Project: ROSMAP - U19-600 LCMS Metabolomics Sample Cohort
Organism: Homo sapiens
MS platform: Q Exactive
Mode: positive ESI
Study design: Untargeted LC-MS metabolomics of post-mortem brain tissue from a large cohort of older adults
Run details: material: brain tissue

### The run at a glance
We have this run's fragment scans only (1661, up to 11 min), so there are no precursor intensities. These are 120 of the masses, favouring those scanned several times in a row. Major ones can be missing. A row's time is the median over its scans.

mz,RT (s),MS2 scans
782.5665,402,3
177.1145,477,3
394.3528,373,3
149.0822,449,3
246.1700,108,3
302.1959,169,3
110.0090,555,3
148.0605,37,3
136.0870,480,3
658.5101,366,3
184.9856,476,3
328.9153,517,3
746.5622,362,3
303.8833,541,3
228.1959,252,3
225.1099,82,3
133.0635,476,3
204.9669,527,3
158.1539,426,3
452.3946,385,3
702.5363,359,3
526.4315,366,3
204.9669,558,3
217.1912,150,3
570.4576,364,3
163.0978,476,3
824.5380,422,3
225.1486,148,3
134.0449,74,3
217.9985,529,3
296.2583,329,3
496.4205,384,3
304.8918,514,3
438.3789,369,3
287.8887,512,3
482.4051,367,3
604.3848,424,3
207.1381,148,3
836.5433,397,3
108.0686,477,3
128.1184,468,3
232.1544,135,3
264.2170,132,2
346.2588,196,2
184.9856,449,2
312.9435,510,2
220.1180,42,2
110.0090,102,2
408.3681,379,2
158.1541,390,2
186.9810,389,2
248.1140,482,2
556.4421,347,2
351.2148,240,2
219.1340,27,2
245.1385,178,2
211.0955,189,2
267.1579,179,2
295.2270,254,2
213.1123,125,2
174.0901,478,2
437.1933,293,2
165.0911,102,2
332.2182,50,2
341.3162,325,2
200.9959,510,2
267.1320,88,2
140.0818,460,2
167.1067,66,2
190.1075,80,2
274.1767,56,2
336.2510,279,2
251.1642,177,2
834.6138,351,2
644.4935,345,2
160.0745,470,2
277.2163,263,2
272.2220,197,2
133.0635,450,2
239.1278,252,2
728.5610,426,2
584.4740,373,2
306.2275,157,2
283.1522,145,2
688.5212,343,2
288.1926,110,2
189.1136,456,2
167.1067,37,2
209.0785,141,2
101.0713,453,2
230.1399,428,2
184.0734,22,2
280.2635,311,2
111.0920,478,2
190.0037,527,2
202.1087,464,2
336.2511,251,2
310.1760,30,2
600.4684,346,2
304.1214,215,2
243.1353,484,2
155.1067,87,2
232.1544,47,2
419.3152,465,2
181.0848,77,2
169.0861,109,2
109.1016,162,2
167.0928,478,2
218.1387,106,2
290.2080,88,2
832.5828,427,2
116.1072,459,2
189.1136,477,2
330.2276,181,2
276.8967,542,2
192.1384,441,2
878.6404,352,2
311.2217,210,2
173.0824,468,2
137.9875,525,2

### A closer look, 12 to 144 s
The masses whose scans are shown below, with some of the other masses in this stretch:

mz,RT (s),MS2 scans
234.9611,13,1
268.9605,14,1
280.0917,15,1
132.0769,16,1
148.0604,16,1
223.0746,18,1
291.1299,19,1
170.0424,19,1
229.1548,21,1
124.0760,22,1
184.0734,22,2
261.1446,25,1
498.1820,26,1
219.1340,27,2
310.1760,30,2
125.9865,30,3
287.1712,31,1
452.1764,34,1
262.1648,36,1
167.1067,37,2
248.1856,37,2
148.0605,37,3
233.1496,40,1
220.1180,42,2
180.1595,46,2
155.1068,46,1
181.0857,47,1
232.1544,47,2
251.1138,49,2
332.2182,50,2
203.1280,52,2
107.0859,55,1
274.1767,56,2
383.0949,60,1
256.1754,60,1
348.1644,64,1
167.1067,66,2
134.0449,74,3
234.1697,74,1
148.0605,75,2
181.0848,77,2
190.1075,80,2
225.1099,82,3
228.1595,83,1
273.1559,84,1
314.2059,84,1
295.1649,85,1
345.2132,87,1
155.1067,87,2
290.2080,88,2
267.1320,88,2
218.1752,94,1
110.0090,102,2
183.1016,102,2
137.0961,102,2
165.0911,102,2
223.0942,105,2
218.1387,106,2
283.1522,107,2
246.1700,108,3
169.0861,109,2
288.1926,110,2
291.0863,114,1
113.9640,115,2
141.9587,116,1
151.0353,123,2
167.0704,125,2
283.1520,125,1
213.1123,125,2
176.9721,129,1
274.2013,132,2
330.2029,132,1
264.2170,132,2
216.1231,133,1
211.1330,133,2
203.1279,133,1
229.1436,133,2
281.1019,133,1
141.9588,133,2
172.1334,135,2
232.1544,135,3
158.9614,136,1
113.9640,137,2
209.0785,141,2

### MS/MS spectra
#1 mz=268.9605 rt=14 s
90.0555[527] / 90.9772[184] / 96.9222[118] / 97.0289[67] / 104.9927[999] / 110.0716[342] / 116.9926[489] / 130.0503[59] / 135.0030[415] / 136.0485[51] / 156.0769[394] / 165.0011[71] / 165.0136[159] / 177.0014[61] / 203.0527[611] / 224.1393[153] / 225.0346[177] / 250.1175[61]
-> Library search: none. Formula: undetermined.

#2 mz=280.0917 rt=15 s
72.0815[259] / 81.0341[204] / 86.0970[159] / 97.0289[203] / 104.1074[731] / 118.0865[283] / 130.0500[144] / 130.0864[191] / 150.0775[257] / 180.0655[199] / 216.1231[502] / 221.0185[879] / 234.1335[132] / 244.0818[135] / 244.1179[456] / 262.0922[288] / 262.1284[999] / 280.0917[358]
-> Ion formula probably C8H20NNaO6P+. Estimated probability 0.69.
Peaks: 72.0815 = C4H10N+ | 81.0341 = C5H5O+ | 86.0970 = C5H12N+ | 97.0289 = C5H5O2+ | 104.1074 = C5H14NO+ | 118.0865 = C5H12NO2+ | 130.0500 = C5H8NO3+ | 130.0864 = C6H12NO2+ | 221.0185 = C5H11NaO6P+ (C3H9N lost) | 280.0917 = C8H20NNaO6P+ precursor

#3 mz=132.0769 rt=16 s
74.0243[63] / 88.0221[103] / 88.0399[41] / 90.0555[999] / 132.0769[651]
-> [M+H]+ of C4H9N3O2; best candidate, uncertain: Creatine, CN(CC(=O)O)C(=N)N. Estimated probability 0.67.
Peaks: 74.0243 = C2H4NO2+ (C2H6N2 lost) | 88.0399 = C3H6NO2+ (CH4N2 lost) | 90.0555 = C3H8NO2+ (CH2N2 lost) | 132.0769 = C4H10N3O2+ precursor
Structure candidates for C4H9N3O2 [M+H]+, most likely first: Creatine, CN(CC(=O)O)C(=N)N (0.67) | not listed (0.33)

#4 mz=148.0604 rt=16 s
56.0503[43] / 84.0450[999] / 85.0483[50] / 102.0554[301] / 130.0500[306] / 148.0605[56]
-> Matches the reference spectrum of glutamic acid. Formula C5H9NO4, ion [M+H]+, structure NC(CCC(=O)O)C(=O)O.
Peaks: 56.0503 = C3H6N+ (C2H4O4 lost) | 84.0450 = C4H6NO+ (CH2O2 + H2O lost) | 102.0554 = C4H8NO2+ (CH2O2 lost) | 130.0500 = C5H8NO3+ (H2O lost) | 148.0605 = C5H10NO4+ precursor

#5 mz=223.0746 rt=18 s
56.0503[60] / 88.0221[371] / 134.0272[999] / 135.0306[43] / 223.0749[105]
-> Likely Cystathionine, NC(CCSCC(N)C(=O)O)C(=O)O (C7H14N2O4S, [M+H]+). Estimated probability 0.82.
Peaks: 56.0503 = C3H6N+ | 88.0221 = C3H6NS+ | 134.0272 = C4H8NO2S+ (C3H7NO2 lost) | 223.0749 = C7H15N2O4S+ precursor
Structure candidates for C7H14N2O4S [M+H]+, most likely first: Cystathionine, NC(CCSCC(N)C(=O)O)C(=O)O (0.82) | not listed (0.18)

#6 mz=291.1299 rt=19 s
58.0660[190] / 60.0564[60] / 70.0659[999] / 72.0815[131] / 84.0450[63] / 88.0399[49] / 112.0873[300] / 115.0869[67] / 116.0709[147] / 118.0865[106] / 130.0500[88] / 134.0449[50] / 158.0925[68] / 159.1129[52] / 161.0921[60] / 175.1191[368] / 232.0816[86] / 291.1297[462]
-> Ion C10H19N4O6+, likely [M+H]+ of C10H18N4O6; structure open. Estimated probability 0.96. Likely class: Carboxylic acids and derivatives.
Peaks: 58.0660 = C3H8N+ | 70.0659 = C4H8N+ | 72.0815 = C4H10N+ | 84.0450 = C4H6NO+ | 88.0399 = C3H6NO2+ | 112.0873 = C5H10N3+ | 115.0869 = C5H11N2O+ | 116.0709 = C5H10NO2+ | 118.0865 = C5H12NO2+ | 130.0500 = C5H8NO3+ | 134.0449 = C4H8NO4+ | 158.0925 = C6H12N3O2+ | 159.1129 = C7H15N2O2+ | 161.0921 = C6H13N2O3+ | 175.1191 = C6H15N4O2+ | 232.0816 = C9H14NO6+ (CH5N3 lost) | 291.1297 = C10H19N4O6+ precursor
Structure candidates for C10H18N4O6 [M+H]+, most likely first: Argininosuccinic acid, N=C(NCCCC(N)C(=O)O)NC(CC(=O)O)C(=O)O (0.28) | N=C(N)NCCCC(NC(=O)CC(O)C(=O)O)C(=O)O (0.05) | N2-(3-Carboxy-2-hydroxy-1-oxopropyl)arginine, N=C(N)NCCCC(NC(=O)C(O)CC(=O)O)C(=O)O (0.04) | not listed (0.63)

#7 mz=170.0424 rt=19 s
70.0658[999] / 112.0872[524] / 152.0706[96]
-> Comes out with scan 4, and the two masses fit one molecule, C5H9NO4, as [M+H]+ there and [M+Na]+ here. The ion is then C5H9NNaO4+.
Structure candidates for C5H9NO4 [M+Na]+, most likely first: glutamic acid, NC(CCC(=O)O)C(=O)O (0.17) | threo-beta-Methylaspartic acid, CC(C(=O)O)C(N)C(=O)O (0.04) | not listed (0.79)

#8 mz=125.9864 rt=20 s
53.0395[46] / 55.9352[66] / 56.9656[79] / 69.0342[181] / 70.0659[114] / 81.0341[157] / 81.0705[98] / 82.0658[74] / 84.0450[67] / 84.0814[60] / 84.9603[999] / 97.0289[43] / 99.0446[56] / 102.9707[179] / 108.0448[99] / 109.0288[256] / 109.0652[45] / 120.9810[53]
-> Probably not a sample metabolite as such: calcium adduct ion, CaC3H4NO2+. Estimated probability 0.65.

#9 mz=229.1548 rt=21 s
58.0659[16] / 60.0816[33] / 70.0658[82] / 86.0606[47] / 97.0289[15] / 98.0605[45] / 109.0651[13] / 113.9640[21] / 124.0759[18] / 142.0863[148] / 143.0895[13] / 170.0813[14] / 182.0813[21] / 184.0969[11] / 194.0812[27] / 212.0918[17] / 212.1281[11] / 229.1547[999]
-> Likely Tmap, CC(C(=O)N1CCCC1C(=O)[O-])[N+](C)(C)C (C11H21N2O3, [M]+). Estimated probability 0.78.
Peaks: 58.0659 = C3H8N+ | 60.0816 = C3H10N+ protonated trimethylamine | 70.0658 = C4H8N+ pyrrolinium (proline/pyrrolidine immonium) | 86.0606 = C4H8NO+ | 97.0289 = C5H5O2+ | 98.0605 = C5H8NO+ | 109.0651 = C7H9O+ | 124.0759 = C7H10NO+ | 142.0863 = C7H12NO2+ (C4H9NO lost) | 170.0813 = C8H12NO3+ (C3H9N lost) | 184.0969 = C9H14NO3+ (C2H7N lost) | 212.1281 = C11H18NO3+ (NH3 lost) | 229.1547 = C11H21N2O3+ precursor
Structure candidates for C11H20N2O3 [M]+, most likely first: Tmap, CC(C(=O)N1CCCC1C(=O)[O-])[N+](C)(C)C (0.78) | not listed (0.22)

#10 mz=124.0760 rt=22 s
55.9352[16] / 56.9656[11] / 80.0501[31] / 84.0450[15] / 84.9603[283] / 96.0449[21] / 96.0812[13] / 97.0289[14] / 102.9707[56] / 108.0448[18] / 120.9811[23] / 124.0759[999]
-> Ion formula probably C7H10NO+. This spectrum alone may not be enough to confirm it.

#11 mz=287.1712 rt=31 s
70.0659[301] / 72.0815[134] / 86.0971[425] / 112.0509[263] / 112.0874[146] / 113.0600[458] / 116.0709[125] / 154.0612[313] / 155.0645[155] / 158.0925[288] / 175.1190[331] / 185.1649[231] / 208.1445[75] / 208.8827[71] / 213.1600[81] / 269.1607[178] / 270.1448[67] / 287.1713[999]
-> Ion C12H23N4O4+, likely [M+H]+ of C12H22N4O4; structure open. Estimated probability 0.94. Likely class: Carboxylic acids and derivatives.
Peaks: 70.0659 = C4H8N+ | 72.0815 = C4H10N+ | 86.0971 = C5H12N+ | 112.0509 = C4H6N3O+ | 112.0874 = C5H10N3+ | 113.0600 = C6H9O2+ | 116.0709 = C5H10NO2+ | 154.0612 = C6H8N3O2+ | 158.0925 = C6H12N3O2+ | 175.1190 = C6H15N4O2+ | 185.1649 = C10H21N2O+ | 208.1445 = C11H18N3O+ (CH5NO3 lost) | 213.1600 = C11H21N2O2+ (CH2N2O2 lost) | 269.1607 = C12H21N4O3+ (H2O lost) | 270.1448 = C12H20N3O4+ (NH3 lost) | 287.1713 = C12H23N4O4+ precursor
Structure candidates for C12H22N4O4 [M+H]+, most likely first: CC(=O)CCCC(=O)NC(CCCNC(=N)N)C(=O)O (in silico) (0.12) | CCC(=O)CCC(=O)NC(CCCNC(=N)N)C(=O)O (in silico) (0.03) | not listed (0.85)

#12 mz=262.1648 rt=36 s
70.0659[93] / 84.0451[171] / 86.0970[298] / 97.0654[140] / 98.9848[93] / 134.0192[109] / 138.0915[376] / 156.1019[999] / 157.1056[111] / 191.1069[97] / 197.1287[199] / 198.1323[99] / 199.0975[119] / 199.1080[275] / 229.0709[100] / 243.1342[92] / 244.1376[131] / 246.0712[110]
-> Ion C12H24NO5+, likely [M+H]+ of C12H23NO5; structure open. Estimated probability 0.78.
Peaks: 70.0659 = C4H8N+ | 84.0451 = C4H6NO+ | 86.0970 = C5H12N+ | 97.0654 = C6H9O+ | 138.0915 = C8H12NO+ | 156.1019 = C8H14NO2+ | 191.1069 = C12H15O2+ | 199.0975 = C10H15O4+

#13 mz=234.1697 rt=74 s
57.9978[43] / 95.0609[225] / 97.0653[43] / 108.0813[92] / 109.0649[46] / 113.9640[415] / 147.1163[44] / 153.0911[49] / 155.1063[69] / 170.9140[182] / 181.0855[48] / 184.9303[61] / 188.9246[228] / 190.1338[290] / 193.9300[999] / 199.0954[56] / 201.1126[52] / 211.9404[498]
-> Likely inorganic or metal-containing ion. Estimated probability 0.80.

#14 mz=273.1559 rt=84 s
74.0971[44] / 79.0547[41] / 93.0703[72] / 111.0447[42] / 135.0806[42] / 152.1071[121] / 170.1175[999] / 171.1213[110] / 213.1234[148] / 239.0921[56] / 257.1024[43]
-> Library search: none. Formula: undetermined. Low-mass fragments fit 152.1071 C9H14NO+, 93.0703 C7H9+.

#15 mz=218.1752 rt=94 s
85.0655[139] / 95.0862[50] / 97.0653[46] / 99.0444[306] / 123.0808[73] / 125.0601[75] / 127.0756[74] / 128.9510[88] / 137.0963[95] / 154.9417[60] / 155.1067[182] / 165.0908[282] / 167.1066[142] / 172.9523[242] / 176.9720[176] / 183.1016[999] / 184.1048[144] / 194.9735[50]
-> Ion C11H24NO3+, likely [M+NH4]+ of C11H20O3; structure open. Much of the strong signal is not assigned to this ion.

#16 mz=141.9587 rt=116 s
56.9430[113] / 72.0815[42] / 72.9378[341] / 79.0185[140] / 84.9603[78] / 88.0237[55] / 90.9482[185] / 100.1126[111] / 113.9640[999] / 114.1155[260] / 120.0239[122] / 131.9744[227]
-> Likely inorganic or metal-containing ion. Estimated probability 0.80.

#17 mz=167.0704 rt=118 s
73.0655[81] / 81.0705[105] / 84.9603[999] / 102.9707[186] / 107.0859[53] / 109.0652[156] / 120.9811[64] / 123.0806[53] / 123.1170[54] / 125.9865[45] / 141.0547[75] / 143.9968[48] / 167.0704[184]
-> The ion is C9H11O3+. Much of the strong signal is not assigned to this ion.

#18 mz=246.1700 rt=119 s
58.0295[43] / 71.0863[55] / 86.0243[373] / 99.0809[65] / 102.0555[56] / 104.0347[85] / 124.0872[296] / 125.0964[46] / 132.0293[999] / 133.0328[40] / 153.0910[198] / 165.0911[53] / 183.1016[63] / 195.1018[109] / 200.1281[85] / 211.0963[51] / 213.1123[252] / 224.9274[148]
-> Ion formula probably C12H24NO4+. Estimated probability 0.87.
Peaks: 58.0295 = C2H4NO+ | 71.0863 = C5H11+ | 86.0243 = C3H4NO2+ | 99.0809 = C6H11O+ | 102.0555 = C4H8NO2+ | 104.0347 = C3H6NO3+ | 125.0964 = C8H13O+ | 132.0293 = C4H6NO4+ | 153.0910 = C9H13O2+ | 165.0911 = C10H13O2+ | 183.1016 = C10H15O3+ | 200.1281 = C10H18NO3+ (C2H6O lost)

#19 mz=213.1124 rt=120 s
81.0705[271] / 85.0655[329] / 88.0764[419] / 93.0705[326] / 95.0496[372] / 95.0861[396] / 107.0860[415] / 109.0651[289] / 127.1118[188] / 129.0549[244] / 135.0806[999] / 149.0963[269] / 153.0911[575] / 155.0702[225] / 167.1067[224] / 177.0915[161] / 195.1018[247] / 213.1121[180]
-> Ion C11H17O4+, likely [M+H]+ of C11H16O4; structure open. Estimated probability 0.75.
Peaks: 81.0705 = C6H9+ | 85.0655 = C5H9O+ | 93.0705 = C7H9+ | 95.0496 = C6H7O+ | 95.0861 = C7H11+ | 107.0860 = C8H11+ | 109.0651 = C7H9O+ | 127.1118 = C8H15O+ (C3H2O3 lost) | 129.0549 = C6H9O3+ (C5H8O lost) | 135.0806 = C9H11O+ (C2H6O3 lost) | 149.0963 = C10H13O+ (CH2O2 + H2O lost) | 153.0911 = C9H13O2+ (C2H4O2 lost) | 155.0702 = C8H11O3+ (C3H6O lost) | 167.1067 = C10H15O2+ (CH2O2 lost) | 177.0915 = C11H13O2+ (2 H2O lost) | 195.1018 = C11H15O3+ (H2O lost) | 213.1121 = C11H17O4+ precursor

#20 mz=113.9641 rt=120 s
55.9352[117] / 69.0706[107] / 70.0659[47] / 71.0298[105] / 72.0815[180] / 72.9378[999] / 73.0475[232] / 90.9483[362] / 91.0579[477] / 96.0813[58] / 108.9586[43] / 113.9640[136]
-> Probably not a sample metabolite as such: iron adduct ion, FeC2H4NO+. Estimated probability 0.97.

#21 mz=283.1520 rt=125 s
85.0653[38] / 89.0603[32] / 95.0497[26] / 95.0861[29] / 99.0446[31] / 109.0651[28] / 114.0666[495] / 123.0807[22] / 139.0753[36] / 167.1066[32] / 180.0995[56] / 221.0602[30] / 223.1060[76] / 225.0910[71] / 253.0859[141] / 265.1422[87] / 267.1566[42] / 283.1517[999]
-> Ion formula probably C13H24NaO5+. A better scan would help confirm this.

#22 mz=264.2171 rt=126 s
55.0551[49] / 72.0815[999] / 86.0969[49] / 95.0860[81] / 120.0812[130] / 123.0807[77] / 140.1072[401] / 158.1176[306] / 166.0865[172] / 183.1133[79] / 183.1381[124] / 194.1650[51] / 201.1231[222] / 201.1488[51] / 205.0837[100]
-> Ion formula probably C13H30NO4+. Estimated probability 0.67.
Peaks: 55.0551 = C4H7+ | 72.0815 = C4H10N+ | 86.0969 = C5H12N+ | 95.0860 = C7H11+ | 120.0812 = C8H10N+ | 123.0807 = C8H11O+ | 140.1072 = C8H14NO+ | 183.1381 = C11H19O2+ | 201.1488 = C11H21O3+

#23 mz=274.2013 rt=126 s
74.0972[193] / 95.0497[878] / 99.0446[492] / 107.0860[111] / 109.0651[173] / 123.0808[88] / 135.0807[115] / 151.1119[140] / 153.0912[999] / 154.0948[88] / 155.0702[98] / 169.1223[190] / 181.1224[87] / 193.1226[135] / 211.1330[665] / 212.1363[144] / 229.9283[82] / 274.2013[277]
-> Ion formula probably C14H28NO4+. Estimated probability 0.72.
Peaks: 95.0497 = C6H7O+ | 99.0446 = C5H7O2+ | 107.0860 = C8H11+ | 109.0651 = C7H9O+ | 123.0808 = C8H11O+ | 135.0807 = C9H11O+ | 169.1223 = C10H17O2+ | 181.1224 = C11H17O2+ | 193.1226 = C12H17O2+ | 211.1330 = C12H19O3+ | 274.2013 = C14H28NO4+ precursor

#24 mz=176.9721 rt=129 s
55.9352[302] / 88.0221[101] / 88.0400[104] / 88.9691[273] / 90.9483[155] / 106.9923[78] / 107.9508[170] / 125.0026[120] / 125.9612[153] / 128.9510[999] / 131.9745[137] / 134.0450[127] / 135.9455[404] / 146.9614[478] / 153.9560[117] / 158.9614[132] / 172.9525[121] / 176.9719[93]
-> Likely inorganic or metal-containing ion. Estimated probability 0.80.

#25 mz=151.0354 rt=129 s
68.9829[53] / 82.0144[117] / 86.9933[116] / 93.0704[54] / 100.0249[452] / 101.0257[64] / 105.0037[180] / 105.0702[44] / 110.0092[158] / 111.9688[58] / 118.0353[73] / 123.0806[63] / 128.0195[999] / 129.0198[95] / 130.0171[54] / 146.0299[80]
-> Probably not a sample metabolite as such: magnesium adduct ion, MgC5H7N2O2+. Estimated probability 0.79.

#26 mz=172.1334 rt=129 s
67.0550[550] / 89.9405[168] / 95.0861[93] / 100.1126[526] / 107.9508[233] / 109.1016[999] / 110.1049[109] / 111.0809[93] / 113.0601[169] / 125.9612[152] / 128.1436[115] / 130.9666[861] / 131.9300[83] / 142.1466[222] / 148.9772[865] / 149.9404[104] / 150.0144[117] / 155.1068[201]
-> The ion is C9H18NO2+. Much of the strong signal is not assigned to this ion.

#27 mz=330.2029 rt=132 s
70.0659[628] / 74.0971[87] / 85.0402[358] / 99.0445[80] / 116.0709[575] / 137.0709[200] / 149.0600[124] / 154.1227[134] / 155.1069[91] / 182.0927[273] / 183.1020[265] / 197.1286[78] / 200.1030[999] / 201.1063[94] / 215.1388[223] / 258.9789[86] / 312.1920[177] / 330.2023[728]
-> The ion is C15H28N3O5+. Estimated probability 0.98.
Peaks: 70.0659 = C4H8N+ | 74.0971 = C4H12N+ | 85.0402 = C3H5N2O+ | 99.0445 = C5H7O2+ | 116.0709 = C5H10NO2+ | 137.0709 = C7H9N2O+ | 149.0600 = C9H9O2+ | 154.1227 = C9H16NO+ | 155.1069 = C9H15O2+ | 182.0927 = C8H12N3O2+ | 183.1020 = C10H15O3+ | 197.1286 = C10H17N2O2+ | 200.1030 = C8H14N3O3+ | 215.1388 = C10H19N2O3+ | 312.1920 = C15H26N3O4+ (H2O lost) | 330.2023 = C15H28N3O5+ precursor

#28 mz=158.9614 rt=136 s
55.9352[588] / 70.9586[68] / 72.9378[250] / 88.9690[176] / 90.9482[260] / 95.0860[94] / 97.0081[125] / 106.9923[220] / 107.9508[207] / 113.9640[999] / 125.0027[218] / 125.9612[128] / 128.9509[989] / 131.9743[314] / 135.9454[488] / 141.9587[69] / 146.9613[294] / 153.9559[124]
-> Likely salt cluster ion. Estimated probability 0.80.

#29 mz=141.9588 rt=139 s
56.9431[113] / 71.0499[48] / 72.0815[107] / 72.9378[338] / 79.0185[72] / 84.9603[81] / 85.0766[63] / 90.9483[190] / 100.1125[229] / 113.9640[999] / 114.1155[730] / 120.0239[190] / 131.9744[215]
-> Likely inorganic or metal-containing ion. Estimated probability 0.80.

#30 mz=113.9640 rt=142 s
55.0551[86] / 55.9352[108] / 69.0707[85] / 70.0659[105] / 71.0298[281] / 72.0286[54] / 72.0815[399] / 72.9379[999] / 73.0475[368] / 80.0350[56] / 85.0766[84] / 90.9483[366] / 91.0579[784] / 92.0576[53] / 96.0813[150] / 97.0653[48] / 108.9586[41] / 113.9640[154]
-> Probably not a sample metabolite as such: iron adduct ion, FeC2H4NO+. Estimated probability 0.97.

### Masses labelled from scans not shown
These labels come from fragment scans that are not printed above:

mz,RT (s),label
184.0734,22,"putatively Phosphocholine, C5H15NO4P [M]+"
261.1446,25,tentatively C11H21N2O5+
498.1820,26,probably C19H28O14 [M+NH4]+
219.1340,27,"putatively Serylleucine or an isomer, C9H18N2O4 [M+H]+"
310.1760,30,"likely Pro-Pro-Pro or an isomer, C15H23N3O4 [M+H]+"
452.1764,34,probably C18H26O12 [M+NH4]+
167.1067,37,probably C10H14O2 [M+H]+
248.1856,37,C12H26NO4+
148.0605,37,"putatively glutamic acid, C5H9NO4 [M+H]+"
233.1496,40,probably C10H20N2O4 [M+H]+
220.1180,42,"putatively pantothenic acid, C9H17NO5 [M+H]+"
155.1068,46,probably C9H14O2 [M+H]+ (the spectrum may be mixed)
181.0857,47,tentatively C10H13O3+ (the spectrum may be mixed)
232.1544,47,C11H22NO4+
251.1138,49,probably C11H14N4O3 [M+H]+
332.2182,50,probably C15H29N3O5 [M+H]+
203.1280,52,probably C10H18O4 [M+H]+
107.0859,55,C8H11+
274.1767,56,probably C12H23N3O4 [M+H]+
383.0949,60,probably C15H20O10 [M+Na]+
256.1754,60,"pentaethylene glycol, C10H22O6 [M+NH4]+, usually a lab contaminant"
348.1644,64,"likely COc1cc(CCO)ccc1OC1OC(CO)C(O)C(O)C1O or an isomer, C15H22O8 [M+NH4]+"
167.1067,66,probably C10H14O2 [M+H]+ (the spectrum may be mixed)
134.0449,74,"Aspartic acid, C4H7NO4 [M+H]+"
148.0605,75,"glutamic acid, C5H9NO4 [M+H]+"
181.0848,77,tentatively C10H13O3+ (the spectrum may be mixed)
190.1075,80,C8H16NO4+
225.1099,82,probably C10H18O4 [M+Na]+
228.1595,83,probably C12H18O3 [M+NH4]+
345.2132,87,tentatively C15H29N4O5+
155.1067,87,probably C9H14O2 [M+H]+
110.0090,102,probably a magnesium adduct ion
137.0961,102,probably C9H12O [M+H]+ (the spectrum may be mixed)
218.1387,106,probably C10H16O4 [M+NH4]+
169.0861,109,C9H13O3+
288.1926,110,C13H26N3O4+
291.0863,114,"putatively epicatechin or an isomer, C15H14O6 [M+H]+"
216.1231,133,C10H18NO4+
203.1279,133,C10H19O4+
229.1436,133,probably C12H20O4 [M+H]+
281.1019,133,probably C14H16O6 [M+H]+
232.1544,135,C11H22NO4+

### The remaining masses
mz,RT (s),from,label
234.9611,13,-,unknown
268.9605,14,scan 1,unknown
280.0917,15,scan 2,tentatively C8H20NNaO6P+
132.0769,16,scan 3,"tentatively Creatine, C4H9N3O2 [M+H]+"
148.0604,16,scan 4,"putatively glutamic acid, C5H9NO4 [M+H]+"
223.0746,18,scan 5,"likely Cystathionine, C7H14N2O4S [M+H]+"
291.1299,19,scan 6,probably C10H18N4O6 [M+H]+
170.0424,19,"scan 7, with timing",probably [M+Na]+ of the molecule that gives 148.0604 (putatively glutamic acid)
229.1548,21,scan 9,"likely Tmap, C11H21N2O3 [M]+"
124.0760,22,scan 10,tentatively C7H10NO+
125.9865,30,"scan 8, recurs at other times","probably a calcium adduct ion (perhaps background, or a peak's tail)"
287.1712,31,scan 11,probably C12H22N4O4 [M+H]+
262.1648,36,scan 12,probably C12H23NO5 [M+H]+
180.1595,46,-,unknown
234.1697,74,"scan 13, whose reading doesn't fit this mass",unknown
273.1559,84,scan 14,unknown
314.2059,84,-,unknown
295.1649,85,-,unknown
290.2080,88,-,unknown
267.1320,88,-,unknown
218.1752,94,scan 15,probably C11H20O3 [M+NH4]+ (the spectrum may be mixed)
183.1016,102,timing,probably [M+H-H2O]+ of the molecule that gives 218.1387 (C10H16O4)
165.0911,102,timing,probably [M+H-2H2O]+ of the molecule that gives 218.1387 (C10H16O4)
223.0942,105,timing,probably [M+Na]+ of the molecule that gives 218.1387 (C10H16O4)
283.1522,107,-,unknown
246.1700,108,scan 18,tentatively C12H24NO4+
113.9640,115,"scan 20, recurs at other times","probably an iron adduct ion (perhaps background, or a peak's tail)"
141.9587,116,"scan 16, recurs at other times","probably an inorganic or metal-containing ion (perhaps background, or a peak's tail)"
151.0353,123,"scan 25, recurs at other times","probably a magnesium adduct ion (perhaps background, or a peak's tail)"
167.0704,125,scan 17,probably C9H11O3+ (the spectrum may be mixed)
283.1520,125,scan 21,tentatively C13H24NaO5+
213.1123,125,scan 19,probably C11H16O4 [M+H]+
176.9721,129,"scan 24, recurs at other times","probably an inorganic or metal-containing ion (perhaps background, or a peak's tail)"
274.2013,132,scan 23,tentatively C14H28NO4+
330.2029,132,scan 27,C15H28N3O5+
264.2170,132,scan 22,tentatively C13H30NO4+
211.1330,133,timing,probably [M+H-H2O]+ of the molecule that gives 229.1436 (C12H20O4)
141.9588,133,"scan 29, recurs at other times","probably an inorganic or metal-containing ion (perhaps background, or a peak's tail)"
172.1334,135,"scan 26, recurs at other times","probably C9H18NO2+ (the spectrum may be mixed) (perhaps background, or a peak's tail)"
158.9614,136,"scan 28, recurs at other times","probably a salt cluster ion (perhaps background, or a peak's tail)"
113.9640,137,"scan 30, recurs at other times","probably an iron adduct ion (perhaps background, or a peak's tail)"
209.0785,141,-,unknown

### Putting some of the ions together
- At 16 s, 2 masses probably come from one molecule, putatively glutamic acid (C5H9NO4): 148.0604 [M+H]+ and 170.0424 [M+Na]+.
- At 106 s, 4 masses probably come from one molecule, C10H16O4: 218.1387 [M+NH4]+, 223.0942 [M+Na]+, 183.1016 [M+H-H2O]+ and 165.0911 [M+H-2H2O]+.
- At 133 s, 2 masses probably come from one molecule, C12H20O4: 229.1436 [M+H]+ and 211.1330 [M+H-H2O]+.